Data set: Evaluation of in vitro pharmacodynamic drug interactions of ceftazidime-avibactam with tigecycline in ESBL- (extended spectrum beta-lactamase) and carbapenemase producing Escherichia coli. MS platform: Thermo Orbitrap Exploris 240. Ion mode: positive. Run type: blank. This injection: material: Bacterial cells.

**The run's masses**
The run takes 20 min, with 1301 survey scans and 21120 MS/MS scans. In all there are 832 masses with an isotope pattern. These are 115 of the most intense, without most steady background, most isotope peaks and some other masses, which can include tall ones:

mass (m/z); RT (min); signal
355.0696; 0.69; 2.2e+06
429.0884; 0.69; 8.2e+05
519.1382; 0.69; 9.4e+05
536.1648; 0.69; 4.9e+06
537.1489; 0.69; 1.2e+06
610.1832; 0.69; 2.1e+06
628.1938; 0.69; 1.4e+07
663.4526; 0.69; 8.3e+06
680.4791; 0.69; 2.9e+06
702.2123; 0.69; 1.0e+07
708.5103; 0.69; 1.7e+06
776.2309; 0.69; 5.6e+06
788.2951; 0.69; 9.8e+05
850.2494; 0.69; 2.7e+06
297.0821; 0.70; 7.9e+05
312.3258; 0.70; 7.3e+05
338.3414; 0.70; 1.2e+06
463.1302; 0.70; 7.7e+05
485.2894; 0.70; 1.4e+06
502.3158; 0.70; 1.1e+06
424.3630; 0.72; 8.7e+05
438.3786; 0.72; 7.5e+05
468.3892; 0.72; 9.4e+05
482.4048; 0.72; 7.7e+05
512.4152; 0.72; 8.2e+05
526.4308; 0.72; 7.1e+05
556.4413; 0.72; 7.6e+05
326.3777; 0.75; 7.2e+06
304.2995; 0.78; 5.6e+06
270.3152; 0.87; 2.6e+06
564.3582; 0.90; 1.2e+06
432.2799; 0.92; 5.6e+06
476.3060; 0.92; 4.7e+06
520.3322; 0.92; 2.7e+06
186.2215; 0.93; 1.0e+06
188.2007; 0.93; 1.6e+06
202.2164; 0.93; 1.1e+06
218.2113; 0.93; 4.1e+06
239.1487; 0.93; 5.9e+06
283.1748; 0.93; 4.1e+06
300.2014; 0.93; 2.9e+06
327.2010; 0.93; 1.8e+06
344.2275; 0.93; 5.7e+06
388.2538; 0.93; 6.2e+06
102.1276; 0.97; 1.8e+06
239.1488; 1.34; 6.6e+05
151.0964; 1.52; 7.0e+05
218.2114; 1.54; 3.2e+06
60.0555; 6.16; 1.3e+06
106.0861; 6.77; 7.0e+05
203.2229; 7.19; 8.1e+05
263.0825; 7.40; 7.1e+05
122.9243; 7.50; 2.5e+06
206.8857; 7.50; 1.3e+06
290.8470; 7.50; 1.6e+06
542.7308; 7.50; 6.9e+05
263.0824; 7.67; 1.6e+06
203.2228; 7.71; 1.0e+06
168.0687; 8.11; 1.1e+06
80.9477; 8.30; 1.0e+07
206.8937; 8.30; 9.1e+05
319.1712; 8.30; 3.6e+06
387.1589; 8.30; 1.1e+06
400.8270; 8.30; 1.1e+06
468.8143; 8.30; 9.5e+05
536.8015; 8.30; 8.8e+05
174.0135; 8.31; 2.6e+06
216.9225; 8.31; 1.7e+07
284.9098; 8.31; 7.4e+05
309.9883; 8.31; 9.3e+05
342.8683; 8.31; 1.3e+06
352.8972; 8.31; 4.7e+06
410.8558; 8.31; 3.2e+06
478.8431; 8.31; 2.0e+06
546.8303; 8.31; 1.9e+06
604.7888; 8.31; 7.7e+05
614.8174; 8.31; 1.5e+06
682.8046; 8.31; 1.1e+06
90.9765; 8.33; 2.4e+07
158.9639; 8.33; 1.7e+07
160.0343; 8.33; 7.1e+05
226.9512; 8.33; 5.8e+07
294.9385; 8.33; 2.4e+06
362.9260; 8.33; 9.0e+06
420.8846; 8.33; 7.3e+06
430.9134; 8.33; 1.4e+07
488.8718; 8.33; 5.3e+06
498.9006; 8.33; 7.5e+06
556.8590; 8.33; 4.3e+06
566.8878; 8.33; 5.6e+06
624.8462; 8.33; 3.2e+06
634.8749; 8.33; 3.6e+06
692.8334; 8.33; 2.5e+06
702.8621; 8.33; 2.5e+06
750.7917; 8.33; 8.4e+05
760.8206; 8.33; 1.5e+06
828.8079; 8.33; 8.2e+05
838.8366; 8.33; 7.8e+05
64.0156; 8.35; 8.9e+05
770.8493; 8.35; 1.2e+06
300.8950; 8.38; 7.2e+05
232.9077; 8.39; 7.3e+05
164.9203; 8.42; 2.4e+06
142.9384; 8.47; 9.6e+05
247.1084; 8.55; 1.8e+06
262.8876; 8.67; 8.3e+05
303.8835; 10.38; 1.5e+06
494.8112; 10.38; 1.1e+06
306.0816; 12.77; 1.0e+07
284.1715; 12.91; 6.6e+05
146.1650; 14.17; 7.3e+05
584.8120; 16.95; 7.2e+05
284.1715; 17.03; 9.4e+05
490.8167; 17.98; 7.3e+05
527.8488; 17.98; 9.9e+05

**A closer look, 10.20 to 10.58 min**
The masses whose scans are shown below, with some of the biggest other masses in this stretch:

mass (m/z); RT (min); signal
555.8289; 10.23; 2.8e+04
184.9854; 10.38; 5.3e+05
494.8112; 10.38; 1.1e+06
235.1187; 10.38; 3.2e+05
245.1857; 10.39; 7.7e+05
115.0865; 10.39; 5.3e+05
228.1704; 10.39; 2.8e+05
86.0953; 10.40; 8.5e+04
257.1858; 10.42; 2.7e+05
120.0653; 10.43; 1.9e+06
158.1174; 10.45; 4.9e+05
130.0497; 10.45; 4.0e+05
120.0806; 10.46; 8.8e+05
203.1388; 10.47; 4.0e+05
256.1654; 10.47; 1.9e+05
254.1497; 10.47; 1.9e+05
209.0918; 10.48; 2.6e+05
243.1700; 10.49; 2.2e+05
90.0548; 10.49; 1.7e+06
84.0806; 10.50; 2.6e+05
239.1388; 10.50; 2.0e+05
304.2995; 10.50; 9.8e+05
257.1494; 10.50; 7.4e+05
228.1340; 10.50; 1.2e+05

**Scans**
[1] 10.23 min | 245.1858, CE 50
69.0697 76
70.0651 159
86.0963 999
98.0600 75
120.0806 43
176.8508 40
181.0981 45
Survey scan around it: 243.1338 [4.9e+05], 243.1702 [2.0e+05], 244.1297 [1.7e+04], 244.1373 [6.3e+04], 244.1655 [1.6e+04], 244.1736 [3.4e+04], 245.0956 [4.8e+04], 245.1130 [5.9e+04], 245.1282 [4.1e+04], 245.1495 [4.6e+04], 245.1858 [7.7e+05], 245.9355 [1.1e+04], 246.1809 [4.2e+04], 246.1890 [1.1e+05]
Tentatively H-Leu-Ile-OH, CCC(C)C(NC(=O)C(N)CC(C)C)C(=O)O or a related isomer (C12H24N2O3, [M+H]+). Confidence 0.57. Class: Carboxylic acids and derivatives.
Peaks: m/z 69.0697 C5H9+; m/z 70.0651 C4H8N+; m/z 86.0963 C5H12N+; m/z 98.0600 C5H8NO+; m/z 120.0806 C8H10N+

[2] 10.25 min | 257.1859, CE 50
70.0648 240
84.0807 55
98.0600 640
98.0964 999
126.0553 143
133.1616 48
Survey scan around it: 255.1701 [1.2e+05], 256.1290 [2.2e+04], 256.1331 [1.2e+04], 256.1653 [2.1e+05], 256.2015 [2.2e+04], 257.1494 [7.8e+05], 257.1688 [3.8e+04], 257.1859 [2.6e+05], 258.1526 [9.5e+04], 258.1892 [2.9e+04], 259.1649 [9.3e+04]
Tentative composition C13H25N2O3+. Confidence 0.83. The spectrum may be mixed.
Peaks: m/z 70.0648 C4H8N+; m/z 84.0807 C5H10N+; m/z 98.0600 C5H8NO+; m/z 98.0964 C6H12N+; m/z 126.0553 C6H8NO2+

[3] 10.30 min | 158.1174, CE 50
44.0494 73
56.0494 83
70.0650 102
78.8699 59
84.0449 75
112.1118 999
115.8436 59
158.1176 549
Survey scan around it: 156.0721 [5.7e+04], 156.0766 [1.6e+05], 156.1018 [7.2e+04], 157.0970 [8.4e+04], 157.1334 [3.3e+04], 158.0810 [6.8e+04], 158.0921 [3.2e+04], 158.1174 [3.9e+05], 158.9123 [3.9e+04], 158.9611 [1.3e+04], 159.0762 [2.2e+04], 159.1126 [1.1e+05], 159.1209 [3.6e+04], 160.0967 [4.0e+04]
Likely formula C8H15NO2 ([M+H]+, ion C8H16NO2+). Confidence 0.83.
Candidates for C8H15NO2 [M+H]+, with the chance of each: 2-(ethenylamino)-4-methylpentanoic acid, C=CNC(CC(C)C)C(=O)O 0.18; 2-methyl-4-(2-methylpropyl)-1,3-oxazolidin-5-one, CC(C)CC1NC(C)OC1=O 0.09; 2-(pentylideneamino)propanoic acid, CCCCC=NC(C)C(=O)O 0.06; C=CNC(C(=O)O)C(C)CC (in silico) 0.05; other 0.62
Peaks: m/z 44.0494 C2H6N+; m/z 56.0494 C3H6N+; m/z 70.0650 C4H8N+; m/z 84.0449 C4H6NO+; m/z 112.1118 C7H14N+; m/z 158.1176 precursor

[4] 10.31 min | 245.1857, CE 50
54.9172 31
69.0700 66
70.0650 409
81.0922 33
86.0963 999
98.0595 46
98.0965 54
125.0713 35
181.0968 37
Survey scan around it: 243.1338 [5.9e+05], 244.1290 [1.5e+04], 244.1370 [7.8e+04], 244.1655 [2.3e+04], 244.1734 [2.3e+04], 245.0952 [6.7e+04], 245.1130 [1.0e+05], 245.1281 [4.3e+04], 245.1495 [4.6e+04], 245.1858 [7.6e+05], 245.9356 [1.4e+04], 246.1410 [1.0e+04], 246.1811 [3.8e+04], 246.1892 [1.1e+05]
Tentatively H-Leu-Ile-OH, CCC(C)C(NC(=O)C(N)CC(C)C)C(=O)O or a related isomer (C12H24N2O3, [M+H]+). Confidence 0.57.
Peaks: m/z 69.0700 C5H9+; m/z 70.0650 C4H8N+; m/z 86.0963 C5H12N+; m/z 98.0595 C5H8NO+; m/z 98.0965 C6H12N+

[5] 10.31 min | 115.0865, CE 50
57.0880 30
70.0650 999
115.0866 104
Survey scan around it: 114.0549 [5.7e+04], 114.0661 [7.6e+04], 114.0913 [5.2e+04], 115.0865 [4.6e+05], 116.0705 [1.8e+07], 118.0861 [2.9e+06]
Likely formula C5H10N2O ([M+H]+, ion C5H11N2O+). Confidence 0.73.
Candidates for C5H10N2O [M+H]+, with the chance of each: prolinamide, NC(=O)C1CCCN1 0.25; other 0.75
Peaks: m/z 70.0650 C4H8N+; m/z 115.0866 precursor

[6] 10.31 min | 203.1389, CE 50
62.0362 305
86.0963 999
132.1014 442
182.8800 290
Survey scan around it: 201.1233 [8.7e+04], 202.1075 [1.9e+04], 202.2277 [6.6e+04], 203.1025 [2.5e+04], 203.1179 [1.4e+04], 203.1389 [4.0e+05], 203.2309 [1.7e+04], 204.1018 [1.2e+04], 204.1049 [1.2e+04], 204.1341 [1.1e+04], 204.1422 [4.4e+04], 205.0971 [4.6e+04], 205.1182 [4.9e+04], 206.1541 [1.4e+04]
Likely formula C9H18N2O3 ([M+H]+, ion C9H19N2O3+). Confidence 0.81.
Candidates for C9H18N2O3 [M+H]+, with the chance of each: Ala-Ile, CCC(C)C(NC(=O)C(C)N)C(=O)O 0.28; Ala-Leu, CC(C)CC(NC(=O)C(C)N)C(=O)O 0.05; other 0.67
Peaks: m/z 86.0963 C5H12N+; m/z 132.1014 C6H14NO2+

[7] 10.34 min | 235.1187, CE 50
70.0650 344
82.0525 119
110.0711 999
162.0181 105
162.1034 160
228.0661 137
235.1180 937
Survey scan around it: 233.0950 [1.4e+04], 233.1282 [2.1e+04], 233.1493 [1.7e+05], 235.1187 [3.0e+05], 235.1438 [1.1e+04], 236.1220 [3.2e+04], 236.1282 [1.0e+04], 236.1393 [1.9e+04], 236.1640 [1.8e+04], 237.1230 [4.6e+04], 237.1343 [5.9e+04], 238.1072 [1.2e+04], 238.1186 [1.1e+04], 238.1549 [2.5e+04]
Ion formula C11H15N4O2+; adduct and structure open. Confidence 1.00.
Peaks: m/z 70.0650 C4H8N+; m/z 110.0711 C5H8N3+; m/z 162.1034 C9H12N3+; m/z 235.1180 precursor

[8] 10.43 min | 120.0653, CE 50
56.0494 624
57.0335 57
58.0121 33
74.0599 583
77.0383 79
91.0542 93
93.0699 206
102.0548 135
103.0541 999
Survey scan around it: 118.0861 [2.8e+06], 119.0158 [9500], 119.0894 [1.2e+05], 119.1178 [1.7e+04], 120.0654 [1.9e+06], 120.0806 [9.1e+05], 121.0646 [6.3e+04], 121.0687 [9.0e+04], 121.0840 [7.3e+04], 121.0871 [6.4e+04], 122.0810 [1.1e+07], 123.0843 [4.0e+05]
Ion formula C4H10NO3+; adduct and structure open. Confidence 1.00.
Peaks: m/z 56.0494 C3H6N+; m/z 57.0335 C3H5O+; m/z 74.0599 C3H8NO+; m/z 102.0548 C4H8NO2+

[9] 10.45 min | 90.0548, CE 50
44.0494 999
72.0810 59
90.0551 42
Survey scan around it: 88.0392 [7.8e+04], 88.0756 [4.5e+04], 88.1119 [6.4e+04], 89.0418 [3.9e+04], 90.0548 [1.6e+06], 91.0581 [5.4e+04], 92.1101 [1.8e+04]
[M+H]+ of C3H7NO2; best candidate, uncertain: Alanine, CC(N)C(=O)O. Confidence 0.51.
Candidates for C3H7NO2 [M+H]+, with the chance of each: Alanine, CC(N)C(=O)O 0.51; Sarcosine, CNCC(=O)O 0.13; other 0.36
Peaks: m/z 44.0494 C2H6N+; m/z 90.0551 precursor

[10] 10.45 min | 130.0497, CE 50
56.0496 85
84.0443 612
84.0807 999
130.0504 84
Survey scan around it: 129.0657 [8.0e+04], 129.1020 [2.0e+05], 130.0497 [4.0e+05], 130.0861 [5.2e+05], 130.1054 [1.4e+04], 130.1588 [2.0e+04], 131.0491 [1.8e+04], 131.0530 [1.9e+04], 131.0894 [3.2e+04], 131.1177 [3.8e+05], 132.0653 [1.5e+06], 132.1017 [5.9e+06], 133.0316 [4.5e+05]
Ion formula C5H8NO3+; adduct and structure open. Some main peaks are unassigned, so the spectrum may be mixed. The spectrum may be mixed.

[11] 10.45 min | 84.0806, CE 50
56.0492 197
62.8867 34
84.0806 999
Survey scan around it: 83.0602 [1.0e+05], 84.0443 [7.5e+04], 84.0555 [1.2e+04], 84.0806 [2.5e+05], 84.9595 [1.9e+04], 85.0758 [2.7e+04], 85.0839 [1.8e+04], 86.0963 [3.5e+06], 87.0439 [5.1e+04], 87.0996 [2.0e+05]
Ion formula C5H10N+; adduct and structure open. This scan alone may not settle the call. Confidence 0.98.
Candidates for C5H11NO [M+H-H2O]+, with the chance of each: Prolinol, OCC1CCCN1 0.16; other 0.84
Peaks: m/z 56.0492 C3H6N+; m/z 84.0806 precursor

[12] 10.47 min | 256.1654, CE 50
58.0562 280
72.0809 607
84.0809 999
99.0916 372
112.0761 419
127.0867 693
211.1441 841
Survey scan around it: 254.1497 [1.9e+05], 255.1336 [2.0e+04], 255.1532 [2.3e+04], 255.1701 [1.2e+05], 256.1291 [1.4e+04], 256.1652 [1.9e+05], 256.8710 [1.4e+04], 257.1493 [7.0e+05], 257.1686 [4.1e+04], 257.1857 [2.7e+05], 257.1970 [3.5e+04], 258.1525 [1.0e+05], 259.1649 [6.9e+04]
Ion formula C12H22N3O3+; adduct and structure open. Confidence 0.99.
Peaks: m/z 72.0809 C4H10N+; m/z 84.0809 C5H10N+; m/z 99.0916 C5H11N2+; m/z 112.0761 C6H10NO+; m/z 127.0867 C6H11N2O+; m/z 211.1441 C11H19N2O2+

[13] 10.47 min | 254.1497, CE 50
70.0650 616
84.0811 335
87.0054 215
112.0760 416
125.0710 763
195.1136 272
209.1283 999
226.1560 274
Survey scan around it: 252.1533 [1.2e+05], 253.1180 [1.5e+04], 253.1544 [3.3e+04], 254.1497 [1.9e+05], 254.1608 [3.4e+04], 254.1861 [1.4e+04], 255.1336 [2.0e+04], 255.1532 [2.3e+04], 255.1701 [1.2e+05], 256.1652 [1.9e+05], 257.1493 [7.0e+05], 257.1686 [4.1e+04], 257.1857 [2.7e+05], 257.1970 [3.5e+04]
Ion formula C12H20N3O3+; adduct and structure open. Confidence 0.92. Class: Carboxylic acids and derivatives.
Peaks: m/z 70.0650 C4H8N+; m/z 84.0811 C5H10N+; m/z 112.0760 C6H10NO+; m/z 125.0710 C6H9N2O+; m/z 195.1136 C10H15N2O2+; m/z 209.1283 C11H17N2O2+

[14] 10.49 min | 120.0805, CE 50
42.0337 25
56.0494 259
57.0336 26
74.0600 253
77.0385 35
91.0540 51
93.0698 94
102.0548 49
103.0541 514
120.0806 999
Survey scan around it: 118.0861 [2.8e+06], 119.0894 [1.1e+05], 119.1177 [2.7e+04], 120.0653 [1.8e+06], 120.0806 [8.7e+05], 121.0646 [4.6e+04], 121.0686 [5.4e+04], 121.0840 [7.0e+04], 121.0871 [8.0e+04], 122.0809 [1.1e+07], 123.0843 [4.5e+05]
Ion formula C8H10N+; adduct and structure open. May be an in-source fragment. Confidence 1.00.
Peaks: m/z 42.0337 C2H4N+; m/z 56.0494 C3H6N+; m/z 77.0385 C6H5+; m/z 91.0540 C7H7+; m/z 93.0698 C7H9+; m/z 103.0541 C8H7+; m/z 120.0806 precursor

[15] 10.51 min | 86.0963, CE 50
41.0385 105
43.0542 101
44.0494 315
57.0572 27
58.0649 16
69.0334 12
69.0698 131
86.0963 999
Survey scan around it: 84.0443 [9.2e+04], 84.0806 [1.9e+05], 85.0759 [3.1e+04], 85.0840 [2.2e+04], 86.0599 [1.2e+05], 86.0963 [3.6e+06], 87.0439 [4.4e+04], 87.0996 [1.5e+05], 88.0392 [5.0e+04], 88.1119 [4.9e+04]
Ion formula C5H12N+; adduct and structure open. May be an in-source fragment. Confidence 1.00.
Peaks: m/z 41.0385 C3H5+; m/z 43.0542 C3H7+; m/z 44.0494 C2H6N+; m/z 58.0649 C3H8N+; m/z 69.0698 C5H9+; m/z 86.0963 precursor

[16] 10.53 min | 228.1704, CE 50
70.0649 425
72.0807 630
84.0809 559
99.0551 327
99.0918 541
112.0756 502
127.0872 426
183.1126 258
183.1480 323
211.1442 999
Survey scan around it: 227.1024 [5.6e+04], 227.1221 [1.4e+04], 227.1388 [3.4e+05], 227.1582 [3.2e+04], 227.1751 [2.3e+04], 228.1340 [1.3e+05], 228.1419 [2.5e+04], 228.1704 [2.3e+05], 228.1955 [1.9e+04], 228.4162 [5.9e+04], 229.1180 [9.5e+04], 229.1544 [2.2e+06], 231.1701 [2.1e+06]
Ion formula C11H22N3O2+; adduct and structure open. Confidence 0.97.
Peaks: m/z 70.0649 C4H8N+; m/z 72.0807 C4H10N+; m/z 84.0809 C5H10N+; m/z 99.0551 C4H7N2O+; m/z 99.0918 C5H11N2+; m/z 112.0756 C6H10NO+; m/z 127.0872 C6H11N2O+; m/z 183.1126 C9H15N2O2+; m/z 211.1442 C11H19N2O2+

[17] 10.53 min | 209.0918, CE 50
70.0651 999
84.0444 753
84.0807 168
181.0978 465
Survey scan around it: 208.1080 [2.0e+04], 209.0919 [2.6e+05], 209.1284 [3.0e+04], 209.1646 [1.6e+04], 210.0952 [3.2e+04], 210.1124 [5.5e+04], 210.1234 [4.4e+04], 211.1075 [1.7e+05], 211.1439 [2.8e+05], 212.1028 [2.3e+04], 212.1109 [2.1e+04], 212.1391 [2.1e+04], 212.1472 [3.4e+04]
Ion formula C10H13N2O3+; adduct and structure open. Confidence 1.00.
Candidates, with the chance of each: 1,7-diazatricyclo[7.3.0.03,7]dodecane-2,6,8-trione, O=C1C2CCC(=O)N2C(=O)C2CCCN12 as [M+H]+ 0.21; Cyclo(Pro-Glu), O=C(O)CCC1NC(=O)C2CCCN2C1=O as [M+H-H2O]+ 0.10; PyroGlu-Pro, O=C1CCC(C(=O)N2CCCC2C(=O)O)N1 as [M+H-H2O]+ 0.06; other 0.63
Peaks: m/z 70.0651 C4H8N+; m/z 84.0444 C4H6NO+; m/z 84.0807 C5H10N+; m/z 181.0978 C9H13N2O2+

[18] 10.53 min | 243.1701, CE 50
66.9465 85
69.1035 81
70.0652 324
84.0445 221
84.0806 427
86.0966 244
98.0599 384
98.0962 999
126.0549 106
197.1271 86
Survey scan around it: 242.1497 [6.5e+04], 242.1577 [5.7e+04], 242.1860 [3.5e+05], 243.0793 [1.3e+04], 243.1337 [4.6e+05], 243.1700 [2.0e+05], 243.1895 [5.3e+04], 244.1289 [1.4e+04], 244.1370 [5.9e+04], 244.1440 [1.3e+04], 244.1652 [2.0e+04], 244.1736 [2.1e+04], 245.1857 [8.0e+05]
Ion formula C12H23N2O3+; adduct and structure open. Confidence 0.96.
Peaks: m/z 70.0652 C4H8N+; m/z 84.0445 C4H6NO+; m/z 84.0806 C5H10N+; m/z 86.0966 C5H12N+; m/z 98.0599 C5H8NO+; m/z 98.0962 C6H12N+; m/z 126.0549 C6H8NO2+

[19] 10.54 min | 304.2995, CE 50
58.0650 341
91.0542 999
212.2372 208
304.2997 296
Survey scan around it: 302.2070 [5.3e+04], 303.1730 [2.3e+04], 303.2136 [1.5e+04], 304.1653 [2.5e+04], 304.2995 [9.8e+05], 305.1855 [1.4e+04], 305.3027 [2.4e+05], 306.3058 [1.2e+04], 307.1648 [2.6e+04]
[M]+ of C21H38N: Benzododecinium, CCCCCCCCCCCC[N+](C)(C)Cc1ccccc1, or an isomer much like it. Confidence 0.97.
Peaks: m/z 58.0650 C3H8N+; m/z 91.0542 C7H7+; m/z 212.2372 C14H30N+; m/z 304.2997 precursor

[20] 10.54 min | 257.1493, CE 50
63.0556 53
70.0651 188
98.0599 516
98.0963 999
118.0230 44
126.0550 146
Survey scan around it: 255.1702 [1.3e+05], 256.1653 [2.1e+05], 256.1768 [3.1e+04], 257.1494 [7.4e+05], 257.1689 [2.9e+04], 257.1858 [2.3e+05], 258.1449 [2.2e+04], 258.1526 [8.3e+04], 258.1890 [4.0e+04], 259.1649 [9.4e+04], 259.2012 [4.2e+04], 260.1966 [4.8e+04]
Likely formula C12H20N2O4 ([M+H]+, ion C12H21N2O4+). Confidence 0.75.
Candidates for C12H20N2O4 [M+H]+, with the chance of each: CCC(C)C(NC(=O)CN1CCCC1=O)C(=O)O 0.10; CC(C)CC(NC(=O)C1CCCN1C=O)C(=O)O (in silico) 0.06; CCC(C)C(NC(=O)C1CCCN1C=O)C(=O)O (in silico) 0.05; CC(C)CC(NC(=O)CN1CCCC1=O)C(=O)O 0.03; other 0.76
Peaks: m/z 70.0651 C4H8N+; m/z 98.0599 C5H8NO+; m/z 98.0963 C6H12N+; m/z 126.0550 C6H8NO2+

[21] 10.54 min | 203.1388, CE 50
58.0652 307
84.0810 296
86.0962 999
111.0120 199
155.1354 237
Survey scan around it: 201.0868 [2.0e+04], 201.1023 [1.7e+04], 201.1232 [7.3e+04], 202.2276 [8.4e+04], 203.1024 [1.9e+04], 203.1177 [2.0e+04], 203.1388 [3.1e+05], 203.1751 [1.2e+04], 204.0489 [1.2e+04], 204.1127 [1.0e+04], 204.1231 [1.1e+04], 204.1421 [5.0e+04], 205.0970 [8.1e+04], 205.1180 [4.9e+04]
Ion formula C9H19N2O3+; adduct and structure open. Confidence 1.00.
Peaks: m/z 58.0652 C3H8N+; m/z 84.0810 C5H10N+; m/z 86.0962 C5H12N+

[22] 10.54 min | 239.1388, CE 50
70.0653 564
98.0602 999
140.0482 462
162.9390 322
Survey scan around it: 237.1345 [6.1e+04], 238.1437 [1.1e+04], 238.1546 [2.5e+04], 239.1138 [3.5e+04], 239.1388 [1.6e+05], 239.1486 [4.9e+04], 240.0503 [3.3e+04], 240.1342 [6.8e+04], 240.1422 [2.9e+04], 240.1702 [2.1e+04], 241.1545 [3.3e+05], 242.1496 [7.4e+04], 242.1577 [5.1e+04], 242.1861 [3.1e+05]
Ion formula C12H19N2O3+; adduct and structure open. Confidence 0.91.
Peaks: m/z 70.0653 C4H8N+; m/z 98.0602 C5H8NO+

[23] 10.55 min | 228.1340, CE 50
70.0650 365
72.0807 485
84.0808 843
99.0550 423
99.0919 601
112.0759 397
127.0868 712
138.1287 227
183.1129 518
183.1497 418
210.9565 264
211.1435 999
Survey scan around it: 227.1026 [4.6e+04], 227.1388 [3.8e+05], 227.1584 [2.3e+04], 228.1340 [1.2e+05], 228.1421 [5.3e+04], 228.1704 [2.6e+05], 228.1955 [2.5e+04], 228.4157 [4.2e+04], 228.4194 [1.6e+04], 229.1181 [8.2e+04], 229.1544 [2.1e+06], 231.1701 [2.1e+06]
Ion formula C10H18N3O3+; adduct and structure open. This ion alone may not settle the call. Confidence 0.95. The spectrum may be mixed.
Peaks: m/z 70.0650 C4H8N+; m/z 72.0807 C4H10N+; m/z 84.0808 C5H10N+; m/z 99.0550 C4H7N2O+; m/z 99.0919 C5H11N2+; m/z 112.0759 C6H10NO+; m/z 127.0868 C6H11N2O+; m/z 183.1129 C9H15N2O2+

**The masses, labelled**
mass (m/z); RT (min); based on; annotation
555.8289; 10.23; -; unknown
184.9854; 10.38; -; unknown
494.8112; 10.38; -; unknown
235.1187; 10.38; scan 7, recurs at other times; C11H15N4O2+ (perhaps background, or a peak's tail)
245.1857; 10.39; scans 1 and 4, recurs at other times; tentatively H-Leu-Ile-OH or an isomer, C12H24N2O3 [M+H]+ (perhaps background, or a peak's tail)
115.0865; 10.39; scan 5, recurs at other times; probably C5H10N2O [M+H]+ (perhaps background, or a peak's tail)
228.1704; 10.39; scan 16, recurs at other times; C11H22N3O2+ (perhaps background, or a peak's tail)
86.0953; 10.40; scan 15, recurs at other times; C5H12N+ (perhaps background, or a peak's tail)
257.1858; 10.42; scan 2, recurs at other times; tentatively C13H25N2O3+ (the spectrum may be mixed) (perhaps background, or a peak's tail)
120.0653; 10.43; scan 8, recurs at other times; C4H10NO3+ (perhaps background, or a peak's tail)
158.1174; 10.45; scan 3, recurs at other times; probably C8H15NO2 [M+H]+ (perhaps background, or a peak's tail)
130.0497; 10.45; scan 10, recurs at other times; probably C5H8NO3+ (the spectrum may be mixed) (perhaps background, or a peak's tail)
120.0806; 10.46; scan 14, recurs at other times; C8H10N+ (perhaps background, or a peak's tail)
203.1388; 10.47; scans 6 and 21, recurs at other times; probably C9H18N2O3 [M+H]+ (perhaps background, or a peak's tail)
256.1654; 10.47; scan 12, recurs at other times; C12H22N3O3+ (perhaps background, or a peak's tail)
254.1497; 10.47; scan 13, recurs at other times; C12H20N3O3+ (perhaps background, or a peak's tail)
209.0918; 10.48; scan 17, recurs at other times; C10H13N2O3+ (perhaps background, or a peak's tail)
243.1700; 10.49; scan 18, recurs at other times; C12H23N2O3+ (perhaps background, or a peak's tail)
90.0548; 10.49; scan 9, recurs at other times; tentatively Alanine, C3H7NO2 [M+H]+ (perhaps background, or a peak's tail)
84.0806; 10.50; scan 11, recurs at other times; probably C5H10N+ (perhaps background, or a peak's tail)
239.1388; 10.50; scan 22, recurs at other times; C12H19N2O3+ (perhaps background, or a peak's tail)
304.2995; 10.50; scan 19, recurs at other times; Benzododecinium or an isomer, C21H38N [M]+, usually a lab contaminant (perhaps background, or a peak's tail)
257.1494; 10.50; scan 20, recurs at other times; probably C12H20N2O4 [M+H]+ (perhaps background, or a peak's tail)
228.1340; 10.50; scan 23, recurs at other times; probably C10H18N3O3+ (the spectrum may be mixed) (perhaps background, or a peak's tail)